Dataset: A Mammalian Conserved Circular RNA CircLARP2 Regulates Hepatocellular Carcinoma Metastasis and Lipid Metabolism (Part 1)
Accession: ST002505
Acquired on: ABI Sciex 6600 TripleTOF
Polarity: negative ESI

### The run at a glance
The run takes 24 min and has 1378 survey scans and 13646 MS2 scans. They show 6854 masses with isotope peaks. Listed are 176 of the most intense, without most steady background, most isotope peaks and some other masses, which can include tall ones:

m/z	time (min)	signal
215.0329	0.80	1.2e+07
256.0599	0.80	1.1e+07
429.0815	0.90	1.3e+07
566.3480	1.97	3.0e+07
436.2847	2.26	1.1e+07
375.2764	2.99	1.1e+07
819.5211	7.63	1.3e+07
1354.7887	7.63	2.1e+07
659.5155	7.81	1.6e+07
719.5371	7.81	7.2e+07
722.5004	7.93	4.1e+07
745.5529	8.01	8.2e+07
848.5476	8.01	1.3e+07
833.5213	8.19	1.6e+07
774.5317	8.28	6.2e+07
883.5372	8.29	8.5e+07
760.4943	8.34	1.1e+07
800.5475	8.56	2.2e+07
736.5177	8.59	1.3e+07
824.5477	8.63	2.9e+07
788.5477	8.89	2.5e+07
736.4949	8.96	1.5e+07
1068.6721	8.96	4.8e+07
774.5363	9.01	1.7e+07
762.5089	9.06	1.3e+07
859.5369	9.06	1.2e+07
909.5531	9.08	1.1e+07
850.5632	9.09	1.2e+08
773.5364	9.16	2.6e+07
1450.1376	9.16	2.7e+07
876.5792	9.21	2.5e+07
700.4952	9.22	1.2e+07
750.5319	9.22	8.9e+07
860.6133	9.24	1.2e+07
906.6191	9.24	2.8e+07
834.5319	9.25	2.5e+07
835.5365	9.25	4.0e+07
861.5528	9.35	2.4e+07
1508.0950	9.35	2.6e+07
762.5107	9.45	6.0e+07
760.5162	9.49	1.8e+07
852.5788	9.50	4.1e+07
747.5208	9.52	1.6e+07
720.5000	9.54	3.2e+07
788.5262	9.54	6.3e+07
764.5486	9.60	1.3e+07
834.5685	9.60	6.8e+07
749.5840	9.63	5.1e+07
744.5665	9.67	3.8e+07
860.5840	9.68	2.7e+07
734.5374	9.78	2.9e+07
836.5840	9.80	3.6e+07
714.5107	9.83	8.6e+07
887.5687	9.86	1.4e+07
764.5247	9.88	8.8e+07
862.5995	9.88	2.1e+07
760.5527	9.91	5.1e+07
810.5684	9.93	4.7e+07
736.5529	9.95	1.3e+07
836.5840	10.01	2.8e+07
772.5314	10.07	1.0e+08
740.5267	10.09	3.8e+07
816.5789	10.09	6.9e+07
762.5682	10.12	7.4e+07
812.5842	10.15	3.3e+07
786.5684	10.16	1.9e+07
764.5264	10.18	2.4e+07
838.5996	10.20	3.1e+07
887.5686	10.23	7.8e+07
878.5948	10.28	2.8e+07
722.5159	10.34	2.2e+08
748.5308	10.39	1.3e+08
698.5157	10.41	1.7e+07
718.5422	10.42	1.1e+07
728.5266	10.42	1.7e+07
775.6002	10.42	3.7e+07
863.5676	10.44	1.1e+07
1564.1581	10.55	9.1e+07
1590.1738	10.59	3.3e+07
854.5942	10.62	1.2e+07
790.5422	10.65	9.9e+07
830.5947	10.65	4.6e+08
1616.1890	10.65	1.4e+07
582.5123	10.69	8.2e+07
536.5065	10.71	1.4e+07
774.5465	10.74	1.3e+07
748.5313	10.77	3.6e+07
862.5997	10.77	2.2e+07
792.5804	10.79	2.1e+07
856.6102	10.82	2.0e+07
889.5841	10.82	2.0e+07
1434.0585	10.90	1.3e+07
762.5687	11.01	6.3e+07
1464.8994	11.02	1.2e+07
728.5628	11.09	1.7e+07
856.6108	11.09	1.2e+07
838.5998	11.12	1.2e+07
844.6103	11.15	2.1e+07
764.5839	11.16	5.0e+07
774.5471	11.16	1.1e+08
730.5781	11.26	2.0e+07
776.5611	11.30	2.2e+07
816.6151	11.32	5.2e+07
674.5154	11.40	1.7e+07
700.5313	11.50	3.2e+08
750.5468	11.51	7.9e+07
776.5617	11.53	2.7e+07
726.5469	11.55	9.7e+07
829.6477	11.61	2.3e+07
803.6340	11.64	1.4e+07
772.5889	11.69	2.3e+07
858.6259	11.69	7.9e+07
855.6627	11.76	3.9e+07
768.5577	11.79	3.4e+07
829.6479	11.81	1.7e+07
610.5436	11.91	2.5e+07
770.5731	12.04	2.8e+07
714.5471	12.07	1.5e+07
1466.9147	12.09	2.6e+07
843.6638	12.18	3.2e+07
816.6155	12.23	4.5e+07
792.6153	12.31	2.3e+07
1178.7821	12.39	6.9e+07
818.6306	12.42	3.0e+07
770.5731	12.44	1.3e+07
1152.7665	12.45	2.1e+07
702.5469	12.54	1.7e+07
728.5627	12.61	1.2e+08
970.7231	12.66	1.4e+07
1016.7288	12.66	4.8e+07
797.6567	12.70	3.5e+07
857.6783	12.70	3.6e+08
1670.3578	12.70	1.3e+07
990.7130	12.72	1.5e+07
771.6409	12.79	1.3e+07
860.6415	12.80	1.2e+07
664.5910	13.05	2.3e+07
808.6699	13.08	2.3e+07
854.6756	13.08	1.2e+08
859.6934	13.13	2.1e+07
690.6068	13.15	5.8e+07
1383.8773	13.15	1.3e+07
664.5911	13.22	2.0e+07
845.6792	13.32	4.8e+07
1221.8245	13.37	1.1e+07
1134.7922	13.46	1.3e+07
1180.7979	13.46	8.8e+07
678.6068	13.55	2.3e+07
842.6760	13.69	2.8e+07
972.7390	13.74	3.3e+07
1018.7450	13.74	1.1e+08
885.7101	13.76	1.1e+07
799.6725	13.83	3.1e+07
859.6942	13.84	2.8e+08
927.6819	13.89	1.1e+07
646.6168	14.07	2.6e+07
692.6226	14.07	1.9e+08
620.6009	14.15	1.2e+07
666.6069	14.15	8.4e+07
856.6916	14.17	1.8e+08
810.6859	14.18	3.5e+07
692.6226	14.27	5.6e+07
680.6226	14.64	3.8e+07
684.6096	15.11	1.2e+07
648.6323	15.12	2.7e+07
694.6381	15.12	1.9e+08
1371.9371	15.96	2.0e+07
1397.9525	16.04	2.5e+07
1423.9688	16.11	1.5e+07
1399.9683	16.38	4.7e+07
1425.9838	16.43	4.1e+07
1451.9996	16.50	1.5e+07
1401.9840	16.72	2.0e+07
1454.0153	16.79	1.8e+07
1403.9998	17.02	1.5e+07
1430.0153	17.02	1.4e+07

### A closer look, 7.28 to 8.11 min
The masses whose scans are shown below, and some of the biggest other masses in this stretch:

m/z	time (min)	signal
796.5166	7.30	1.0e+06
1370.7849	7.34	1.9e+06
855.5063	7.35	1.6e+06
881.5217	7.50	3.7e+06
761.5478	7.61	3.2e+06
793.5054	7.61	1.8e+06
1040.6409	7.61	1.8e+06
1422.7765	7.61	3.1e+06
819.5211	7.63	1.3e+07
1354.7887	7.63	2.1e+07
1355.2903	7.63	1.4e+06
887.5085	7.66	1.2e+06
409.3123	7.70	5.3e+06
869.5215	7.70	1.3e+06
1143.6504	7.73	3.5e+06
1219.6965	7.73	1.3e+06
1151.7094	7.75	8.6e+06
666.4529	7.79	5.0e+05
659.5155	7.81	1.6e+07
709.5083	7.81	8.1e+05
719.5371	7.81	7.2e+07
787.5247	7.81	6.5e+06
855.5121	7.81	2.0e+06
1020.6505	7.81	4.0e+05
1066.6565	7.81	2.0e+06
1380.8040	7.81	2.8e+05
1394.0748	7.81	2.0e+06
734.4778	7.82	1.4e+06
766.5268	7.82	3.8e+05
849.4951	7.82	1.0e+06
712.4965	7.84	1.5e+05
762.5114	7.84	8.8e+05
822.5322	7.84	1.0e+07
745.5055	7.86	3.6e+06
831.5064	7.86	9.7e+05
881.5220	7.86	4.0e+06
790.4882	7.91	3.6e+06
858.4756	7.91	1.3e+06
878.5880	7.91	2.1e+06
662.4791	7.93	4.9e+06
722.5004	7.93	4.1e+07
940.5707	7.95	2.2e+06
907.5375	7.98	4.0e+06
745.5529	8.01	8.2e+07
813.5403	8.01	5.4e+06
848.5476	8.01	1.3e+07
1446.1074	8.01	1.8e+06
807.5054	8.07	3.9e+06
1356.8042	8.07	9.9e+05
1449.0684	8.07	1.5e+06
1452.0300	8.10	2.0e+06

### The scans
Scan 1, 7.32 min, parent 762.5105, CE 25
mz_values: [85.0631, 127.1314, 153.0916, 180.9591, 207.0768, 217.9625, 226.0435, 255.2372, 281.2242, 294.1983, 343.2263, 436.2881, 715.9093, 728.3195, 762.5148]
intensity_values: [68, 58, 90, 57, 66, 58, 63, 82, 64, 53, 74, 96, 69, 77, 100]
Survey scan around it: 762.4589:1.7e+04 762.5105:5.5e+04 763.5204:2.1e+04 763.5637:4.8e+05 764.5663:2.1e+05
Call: Likely the lipid PE O-38:7;O (C43H74NO8P, [M-H]-).

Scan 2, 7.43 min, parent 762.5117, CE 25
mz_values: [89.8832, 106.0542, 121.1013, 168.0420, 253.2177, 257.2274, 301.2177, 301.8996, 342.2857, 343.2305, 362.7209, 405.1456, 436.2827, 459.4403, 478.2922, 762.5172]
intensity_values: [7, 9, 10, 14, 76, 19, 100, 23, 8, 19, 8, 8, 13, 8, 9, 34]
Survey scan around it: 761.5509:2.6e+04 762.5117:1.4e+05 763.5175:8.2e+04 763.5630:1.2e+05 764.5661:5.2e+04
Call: C43H73NO8P-; most likely C43H74NO8P as [M-H]-. No structure assigned. Estimated probability 0.95.
Peak formulas, by exact mass:
  253.2177 = C16H29O2-
  257.2274 = C19H29-
  301.2177 = C20H29O2-
  762.5172 = precursor

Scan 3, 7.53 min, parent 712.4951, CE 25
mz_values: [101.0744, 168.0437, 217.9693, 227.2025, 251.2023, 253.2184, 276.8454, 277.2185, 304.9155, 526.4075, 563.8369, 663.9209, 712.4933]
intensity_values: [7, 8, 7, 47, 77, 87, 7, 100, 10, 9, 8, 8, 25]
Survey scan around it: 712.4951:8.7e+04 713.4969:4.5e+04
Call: C39H71NO8P-; most likely C39H72NO8P as [M-H]-. No structure assigned. Estimated probability 0.99. Class: Glycerophospholipids.
Peak formulas, by exact mass:
  168.0437 = C4H11NO4P-
  227.2025 = C14H27O2-
  251.2023 = C16H27O2-
  253.2184 = C16H29O2-
  277.2185 = C18H29O2-
  712.4933 = precursor

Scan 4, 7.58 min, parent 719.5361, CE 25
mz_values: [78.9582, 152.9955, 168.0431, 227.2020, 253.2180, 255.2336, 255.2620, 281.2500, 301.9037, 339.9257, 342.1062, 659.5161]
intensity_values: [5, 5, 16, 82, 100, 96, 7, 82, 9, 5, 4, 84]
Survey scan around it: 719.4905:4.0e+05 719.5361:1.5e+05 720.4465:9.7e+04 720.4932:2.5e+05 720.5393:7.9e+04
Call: Best ion formula, uncertain: C38H76N2O8P-. Estimated probability 0.83. The spectrum may be mixed.
Peak formulas, by exact mass:
  168.0431 = C4H11NO4P-
  227.2020 = C14H27O2-
  253.2180 = C16H29O2-
  255.2336 = C16H31O2-
  281.2500 = C18H33O2-
  659.5161 = C36H72N2O6P- (C2H4O2 lost)

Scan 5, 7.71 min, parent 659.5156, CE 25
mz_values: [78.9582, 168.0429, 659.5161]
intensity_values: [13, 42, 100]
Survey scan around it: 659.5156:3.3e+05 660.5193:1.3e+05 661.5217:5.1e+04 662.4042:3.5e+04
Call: Likely the lipid SM 31:1;O2 (C36H73N2O6P, [M-H]-). Estimated probability 0.72.
Peak formulas, by exact mass:
  168.0429 = C4H11NO4P-
  659.5161 = precursor

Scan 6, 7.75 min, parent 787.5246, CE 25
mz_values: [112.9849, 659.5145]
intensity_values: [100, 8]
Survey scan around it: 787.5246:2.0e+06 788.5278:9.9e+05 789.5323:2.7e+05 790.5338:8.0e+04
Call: Appears at about the same time as scan 4, and the two masses fit one molecule, C37H75N2O6P, as [M+HCOO]- there and [M+HCOO+HCOONa]- here. That would make the ion C39H77N2NaO10P-.

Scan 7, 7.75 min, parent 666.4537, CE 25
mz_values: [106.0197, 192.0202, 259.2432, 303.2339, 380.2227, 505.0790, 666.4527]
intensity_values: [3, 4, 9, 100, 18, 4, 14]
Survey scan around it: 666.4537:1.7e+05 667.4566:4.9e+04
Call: C37H65NO7P-; most likely C37H66NO7P as [M-H]-. No structure assigned. Estimated probability 0.97. Class: Glycerophospholipids.
Peak formulas, by exact mass:
  259.2432 = C19H31-
  303.2339 = C20H31O2-
  380.2227 = C17H35NO6P-
  666.4527 = precursor

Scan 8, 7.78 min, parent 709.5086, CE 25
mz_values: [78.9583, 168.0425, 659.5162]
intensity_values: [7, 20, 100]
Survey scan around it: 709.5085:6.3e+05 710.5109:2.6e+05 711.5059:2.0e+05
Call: Comes out with scan 4, and the two masses fit one molecule, C37H75N2O6P, as [M+HCOO]- there and [M+Cl]- here. So this ion is probably C37H75ClN2O6P-.

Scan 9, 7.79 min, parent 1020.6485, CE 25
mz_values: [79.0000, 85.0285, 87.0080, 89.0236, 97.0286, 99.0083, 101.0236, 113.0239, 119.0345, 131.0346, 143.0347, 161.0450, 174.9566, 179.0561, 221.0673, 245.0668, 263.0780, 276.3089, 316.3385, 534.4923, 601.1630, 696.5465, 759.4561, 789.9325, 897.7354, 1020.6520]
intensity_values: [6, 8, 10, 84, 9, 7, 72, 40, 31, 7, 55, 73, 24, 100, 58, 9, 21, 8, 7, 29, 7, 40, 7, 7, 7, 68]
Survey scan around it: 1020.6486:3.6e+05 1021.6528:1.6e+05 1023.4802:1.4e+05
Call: [M-H]- of C52H95NO18; a weak lead is iGb3Cer d18:1/16:1, CCCCCCCCCC=CCCCCC(=O)NC(COC1OC(CO)C(OC2OC(CO)C(O)C(OC3OC(CO)C(O)C(O)C3O)C2O)C(O)C1O)C(O)C=CCCCCCCCCCCCCC or something close to it.

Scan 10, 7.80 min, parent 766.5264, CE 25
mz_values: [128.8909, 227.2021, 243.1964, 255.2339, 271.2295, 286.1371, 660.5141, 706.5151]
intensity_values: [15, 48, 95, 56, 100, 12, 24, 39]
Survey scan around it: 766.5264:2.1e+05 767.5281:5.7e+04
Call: Best ion formula, uncertain: C39H77NO11P-. This ion alone may not settle the call. Estimated probability 0.81.
Peak formulas, by exact mass:
  227.2021 = C14H27O2-
  243.1964 = C14H27O3-
  255.2339 = C16H31O2-
  271.2295 = C16H31O3-

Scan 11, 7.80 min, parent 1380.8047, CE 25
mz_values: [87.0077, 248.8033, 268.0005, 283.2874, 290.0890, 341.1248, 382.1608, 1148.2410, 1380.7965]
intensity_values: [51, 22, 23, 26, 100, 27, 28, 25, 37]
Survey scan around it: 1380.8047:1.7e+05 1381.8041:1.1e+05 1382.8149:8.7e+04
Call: Best ion formula, uncertain: C67H118N3O26-. A better scan would help confirm this. Estimated probability 0.70.
Peak formulas, by exact mass:
  290.0890 = C11H16NO8-
  341.1248 = C16H21O8-
  382.1608 = C29H20N-
  1380.7965 = precursor
Ranked candidates for C67H119N3O26 [M-H]-:
  0.19 GM2 d18:1/18:1, CCCCCCCCC=CCCCCCCCC(=O)NC(COC1OC(CO)C(OC2OC(CO)C(OC3OC(CO)C(O)C(O)C3NC(C)=O)C(OC3(C(=O)O)CC(O)C(NC(C)=O)C(C(O)C(O)CO)O3)C2O)C(O)C1O)C(O)C=CCCCCCCCCCCCCC
  0.07 GM2 d20:0/16:2, CCCC=CCC=CCCCCCCCC(=O)NC(COC1OC(CO)C(OC2OC(CO)C(OC3OC(CO)C(O)C(O)C3NC(C)=O)C(OC3(C(=O)O)CC(O)C(NC(C)=O)C(C(O)C(O)CO)O3)C2O)C(O)C1O)C(O)CCCCCCCCCCCCCCCCC
  0.04 GM2 d18:0/18:2, CCCCCC=CCC=CCCCCCCCC(=O)NC(COC1OC(CO)C(OC2OC(CO)C(OC3OC(CO)C(O)C(O)C3NC(C)=O)C(OC3(C(=O)O)CC(O)C(NC(C)=O)C(C(O)C(O)CO)O3)C2O)C(O)C1O)C(O)CCCCCCCCCCCCCCC
  0.03 GM2 d20:1/16:1, CCCCCCC=CCCCCCCCC(=O)NC(COC1OC(CO)C(OC2OC(CO)C(OC3OC(CO)C(O)C(O)C3NC(C)=O)C(OC3(C(=O)O)CC(O)C(NC(C)=O)C(C(O)C(O)CO)O3)C2O)C(O)C1O)C(O)C=CCCCCCCCCCCCCCCC
  0.67 none of these

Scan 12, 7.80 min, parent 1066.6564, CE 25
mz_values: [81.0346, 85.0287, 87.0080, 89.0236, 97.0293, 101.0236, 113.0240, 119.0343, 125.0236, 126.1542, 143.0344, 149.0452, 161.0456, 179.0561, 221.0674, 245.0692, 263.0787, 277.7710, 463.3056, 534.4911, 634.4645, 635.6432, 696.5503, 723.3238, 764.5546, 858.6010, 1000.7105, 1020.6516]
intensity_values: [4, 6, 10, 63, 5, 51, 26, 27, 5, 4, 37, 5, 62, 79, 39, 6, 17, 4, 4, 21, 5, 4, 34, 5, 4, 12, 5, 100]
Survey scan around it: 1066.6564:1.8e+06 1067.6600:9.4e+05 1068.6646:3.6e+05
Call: Appears at about the same time as scan 9, and together they fit one molecule, C52H95NO18, as [M-H]- there and [M+HCOO]- here. That would make the ion C53H96NO20-.
Peak formulas, by exact mass:
  81.0346 = C5H5O-
  97.0293 = C5H5O2-
  113.0240 = C5H5O3-
  143.0344 = C6H7O4-
  149.0452 = C5H9O5-
  161.0456 = C6H9O5-
  179.0561 = C6H11O6-
  221.0674 = C8H13O7-
  263.0787 = C10H15O8-
  764.5546 = C40H78NO12-
  1020.6516 = C52H94NO18- (CH2O2 lost)

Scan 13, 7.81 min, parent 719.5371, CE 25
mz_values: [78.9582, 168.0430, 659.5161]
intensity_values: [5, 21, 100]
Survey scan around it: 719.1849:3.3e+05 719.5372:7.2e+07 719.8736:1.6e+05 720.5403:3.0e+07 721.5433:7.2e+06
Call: Likely the lipid SM 32:1;O2 (C37H75N2O6P, [M+HCOO]-). Estimated probability 0.87.
Peak formulas, by exact mass:
  168.0430 = C4H11NO4P-
  659.5161 = C36H72N2O6P- (C2H4O2 lost)

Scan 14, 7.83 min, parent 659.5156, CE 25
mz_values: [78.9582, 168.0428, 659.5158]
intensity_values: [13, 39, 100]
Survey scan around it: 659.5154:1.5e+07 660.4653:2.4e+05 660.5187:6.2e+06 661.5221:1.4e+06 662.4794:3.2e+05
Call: Comes out with scan 13, which has this ion among its fragments, so it may be a piece formed before the scan. Going by this scan only: C36H72N2O6P-; most likely C36H73N2O6P as [M-H]-. No structure assigned. Estimated probability 0.98.
Peak formulas, by exact mass:
  168.0428 = C4H11NO4P-
  659.5158 = precursor

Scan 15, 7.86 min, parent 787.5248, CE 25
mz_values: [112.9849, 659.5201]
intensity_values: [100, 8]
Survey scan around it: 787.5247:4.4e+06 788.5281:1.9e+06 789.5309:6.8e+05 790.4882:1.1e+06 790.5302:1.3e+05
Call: Elutes with scan 13, and together they fit one molecule, C37H75N2O6P, as [M+HCOO]- there and [M+HCOO+HCOONa]- here. That would make the ion C39H77N2NaO10P-.

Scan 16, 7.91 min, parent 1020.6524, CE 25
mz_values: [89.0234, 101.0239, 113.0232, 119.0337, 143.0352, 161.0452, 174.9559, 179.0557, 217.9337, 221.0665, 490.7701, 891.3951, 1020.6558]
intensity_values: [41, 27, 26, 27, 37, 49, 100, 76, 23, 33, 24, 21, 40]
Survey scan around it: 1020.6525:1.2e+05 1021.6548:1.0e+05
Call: Best ion formula, uncertain: C52H94NO18-. This ion alone may not settle the call.

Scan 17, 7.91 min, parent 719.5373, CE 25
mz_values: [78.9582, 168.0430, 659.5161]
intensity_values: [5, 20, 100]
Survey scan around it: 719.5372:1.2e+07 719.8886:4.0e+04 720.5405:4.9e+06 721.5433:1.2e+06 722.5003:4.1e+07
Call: Likely the lipid SM 32:1;O2 (C37H75N2O6P, [M+HCOO]-). Estimated probability 0.87.
Peak formulas, by exact mass:
  168.0430 = C4H11NO4P-
  659.5161 = C36H72N2O6P- (C2H4O2 lost)

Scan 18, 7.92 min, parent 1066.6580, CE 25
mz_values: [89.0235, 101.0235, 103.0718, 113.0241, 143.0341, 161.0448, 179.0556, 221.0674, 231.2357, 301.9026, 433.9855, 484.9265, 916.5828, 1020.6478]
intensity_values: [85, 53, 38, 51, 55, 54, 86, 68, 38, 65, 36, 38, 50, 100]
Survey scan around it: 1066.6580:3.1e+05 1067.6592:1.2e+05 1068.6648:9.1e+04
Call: Comes out with scan 9, and together they fit one molecule, C52H95NO18, as [M-H]- there and [M+HCOO]- here. The ion is then C53H96NO20-.

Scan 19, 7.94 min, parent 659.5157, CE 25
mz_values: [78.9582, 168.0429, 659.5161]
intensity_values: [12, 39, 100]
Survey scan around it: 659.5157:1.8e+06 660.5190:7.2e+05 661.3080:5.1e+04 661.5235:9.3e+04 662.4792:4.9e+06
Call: Comes out with scan 13, whose fragments include this mass, so it may be a piece broken off in the ion source. From this scan alone: Likely the lipid SM 31:1;O2 (C36H73N2O6P, [M-H]-). Estimated probability 0.72.
Peak formulas, by exact mass:
  168.0429 = C4H11NO4P-
  659.5161 = precursor

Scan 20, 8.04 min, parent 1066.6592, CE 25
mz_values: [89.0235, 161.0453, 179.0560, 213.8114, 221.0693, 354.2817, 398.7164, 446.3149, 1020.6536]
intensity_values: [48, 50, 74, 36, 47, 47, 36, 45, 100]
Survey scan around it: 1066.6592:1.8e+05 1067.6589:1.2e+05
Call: This mass peaks at the same time as that of scan 9, and together they fit one molecule, C52H95NO18, as [M-H]- there and [M+HCOO]- here. So this ion is probably C53H96NO20-.
Peak formulas, by exact mass:
  161.0453 = C6H9O5-
  179.0560 = C6H11O6-
  221.0693 = C11H11NO4-•
  354.2817 = C24H36NO-
  446.3149 = C23H44NO7-
  1020.6536 = C52H94NO18- (CH2O2 lost)

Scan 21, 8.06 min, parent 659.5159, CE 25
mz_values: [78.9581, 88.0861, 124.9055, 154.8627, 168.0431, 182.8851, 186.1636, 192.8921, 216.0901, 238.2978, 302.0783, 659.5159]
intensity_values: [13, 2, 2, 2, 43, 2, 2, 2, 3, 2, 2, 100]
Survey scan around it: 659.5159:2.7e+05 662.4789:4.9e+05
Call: This mass peaks at the same time as that of scan 13, which has this ion among its fragments, so it may be a piece broken off in the ion source. Going by this scan only: C36H72N2O6P-; most likely C36H73N2O6P as [M-H]-. No structure assigned. Estimated probability 0.74.
Peak formulas, by exact mass:
  168.0431 = C4H11NO4P-
  659.5159 = precursor

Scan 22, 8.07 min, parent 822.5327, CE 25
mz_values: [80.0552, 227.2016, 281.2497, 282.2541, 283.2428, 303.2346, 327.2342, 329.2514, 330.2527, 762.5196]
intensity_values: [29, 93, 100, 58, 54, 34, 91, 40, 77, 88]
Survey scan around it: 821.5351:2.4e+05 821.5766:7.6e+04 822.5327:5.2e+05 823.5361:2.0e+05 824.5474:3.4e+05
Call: Best ion formula, uncertain: C45H77NO10P-.

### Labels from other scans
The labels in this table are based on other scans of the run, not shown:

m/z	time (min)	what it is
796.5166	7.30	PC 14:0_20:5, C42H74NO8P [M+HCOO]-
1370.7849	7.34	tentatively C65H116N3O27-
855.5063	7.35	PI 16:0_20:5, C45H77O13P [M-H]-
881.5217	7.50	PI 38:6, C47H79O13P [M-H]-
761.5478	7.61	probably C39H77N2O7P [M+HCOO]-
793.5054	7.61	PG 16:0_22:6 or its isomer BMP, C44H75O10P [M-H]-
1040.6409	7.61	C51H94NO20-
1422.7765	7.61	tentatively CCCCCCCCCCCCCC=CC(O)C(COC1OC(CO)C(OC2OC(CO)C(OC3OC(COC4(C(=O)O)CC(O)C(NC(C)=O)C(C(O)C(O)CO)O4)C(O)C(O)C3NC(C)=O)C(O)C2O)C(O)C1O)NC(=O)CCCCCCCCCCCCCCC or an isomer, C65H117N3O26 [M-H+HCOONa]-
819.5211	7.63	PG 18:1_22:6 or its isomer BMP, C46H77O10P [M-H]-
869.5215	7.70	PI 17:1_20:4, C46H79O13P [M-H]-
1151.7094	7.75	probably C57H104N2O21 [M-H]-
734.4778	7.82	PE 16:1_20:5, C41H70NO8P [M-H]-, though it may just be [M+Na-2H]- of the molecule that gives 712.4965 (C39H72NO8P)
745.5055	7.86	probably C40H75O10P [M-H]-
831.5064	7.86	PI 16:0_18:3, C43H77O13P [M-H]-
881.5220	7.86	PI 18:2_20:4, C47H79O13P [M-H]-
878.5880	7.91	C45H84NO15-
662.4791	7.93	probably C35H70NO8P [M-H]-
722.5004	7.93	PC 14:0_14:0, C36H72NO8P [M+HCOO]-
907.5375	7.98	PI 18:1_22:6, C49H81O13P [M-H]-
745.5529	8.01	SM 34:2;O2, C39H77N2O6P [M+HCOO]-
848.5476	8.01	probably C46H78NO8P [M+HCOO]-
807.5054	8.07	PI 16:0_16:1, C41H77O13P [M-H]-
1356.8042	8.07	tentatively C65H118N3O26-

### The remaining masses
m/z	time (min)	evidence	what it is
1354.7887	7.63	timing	probably [M-H]- of the molecule that gives 1422.7765 (C65H117N3O26)
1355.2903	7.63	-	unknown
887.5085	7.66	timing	probably [M-H+HCOONa]- of the molecule that gives 819.5211 (PG 18:1_22:6 or its isomer BMP)
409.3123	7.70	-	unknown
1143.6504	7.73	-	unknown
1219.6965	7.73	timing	probably [M-H+HCOONa]- of the molecule that gives 1151.7094 (C57H104N2O21)
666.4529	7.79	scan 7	probably C37H66NO7P [M-H]-
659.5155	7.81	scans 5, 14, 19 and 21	likely SM 31:1;O2, C36H73N2O6P [M-H]-
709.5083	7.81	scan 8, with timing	probably [M+Cl]- of the molecule that gives 719.5371 (likely SM 32:1;O2)
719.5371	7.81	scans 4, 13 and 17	likely SM 32:1;O2, C37H75N2O6P [M+HCOO]-
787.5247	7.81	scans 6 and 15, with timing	probably [M+HCOO+HCOONa]- of the molecule that gives 719.5371 (likely SM 32:1;O2)
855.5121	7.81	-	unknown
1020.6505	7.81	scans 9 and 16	tentatively iGb3Cer d18:1/16:1 or an isomer, C52H95NO18 [M-H]-
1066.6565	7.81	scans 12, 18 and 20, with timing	probably [M+HCOO]- of the molecule that gives 1020.6505 (tentatively iGb3Cer d18:1/16:1 or an isomer)
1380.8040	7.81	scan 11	tentatively C67H118N3O26-
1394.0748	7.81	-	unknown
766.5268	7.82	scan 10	tentatively C39H77NO11P-
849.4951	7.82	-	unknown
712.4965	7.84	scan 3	probably C39H72NO8P [M-H]-
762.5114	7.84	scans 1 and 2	likely PE O-38:7;O, C43H74NO8P [M-H]-
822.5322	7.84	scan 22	tentatively C45H77NO10P-
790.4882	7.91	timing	probably [M+HCOO+HCOONa]- of the molecule that gives 722.5004 (PC 14:0_14:0)
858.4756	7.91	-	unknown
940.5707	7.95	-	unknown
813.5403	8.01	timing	probably [M+HCOO+HCOONa]- of the molecule that gives 745.5529 (SM 34:2;O2)
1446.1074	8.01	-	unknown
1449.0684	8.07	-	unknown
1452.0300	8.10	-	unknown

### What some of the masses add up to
- At 7.61 min, 2 masses probably come from one molecule, tentatively CCCCCCCCCCCCCC=CC(O)C(COC1OC(CO)C(OC2OC(CO)C(OC3OC(COC4(C(=O)O)CC(O)C(NC(C)=O)C(C(O)C(O)CO)O4)C(O)C(O)C3NC(C)=O)C(O)C2O)C(O)C1O)NC(=O)CCCCCCCCCCCCCCC or an isomer (C65H117N3O26): 1422.7765 [M-H+HCOONa]- and 1354.7887 [M-H]-.
- At 7.63 min, 2 masses probably come from one molecule, PG 18:1_22:6 or its isomer BMP (C46H77O10P): 819.5211 [M-H]- and 887.5085 [M-H+HCOONa]-.
- At 7.75 min, 2 masses probably come from one molecule, C57H104N2O21: 1151.7094 [M-H]- and 1219.6965 [M-H+HCOONa]-.
- At 7.81 min, 3 masses probably come from one molecule, likely SM 32:1;O2 (C37H75N2O6P): 719.5371 [M+HCOO]-, 709.5083 [M+Cl]- and 787.5247 [M+HCOO+HCOONa]-.
- At 7.81 min, 2 masses probably come from one molecule, tentatively iGb3Cer d18:1/16:1 or an isomer (C52H95NO18): 1020.6505 [M-H]- and 1066.6565 [M+HCOO]-.
- At 7.93 min, 2 masses probably come from one molecule, PC 14:0_14:0 (C36H72NO8P): 722.5004 [M+HCOO]- and 790.4882 [M+HCOO+HCOONa]-.
- At 8.01 min, 2 masses probably come from one molecule, SM 34:2;O2 (C39H77N2O6P): 745.5529 [M+HCOO]- and 813.5403 [M+HCOO+HCOONa]-.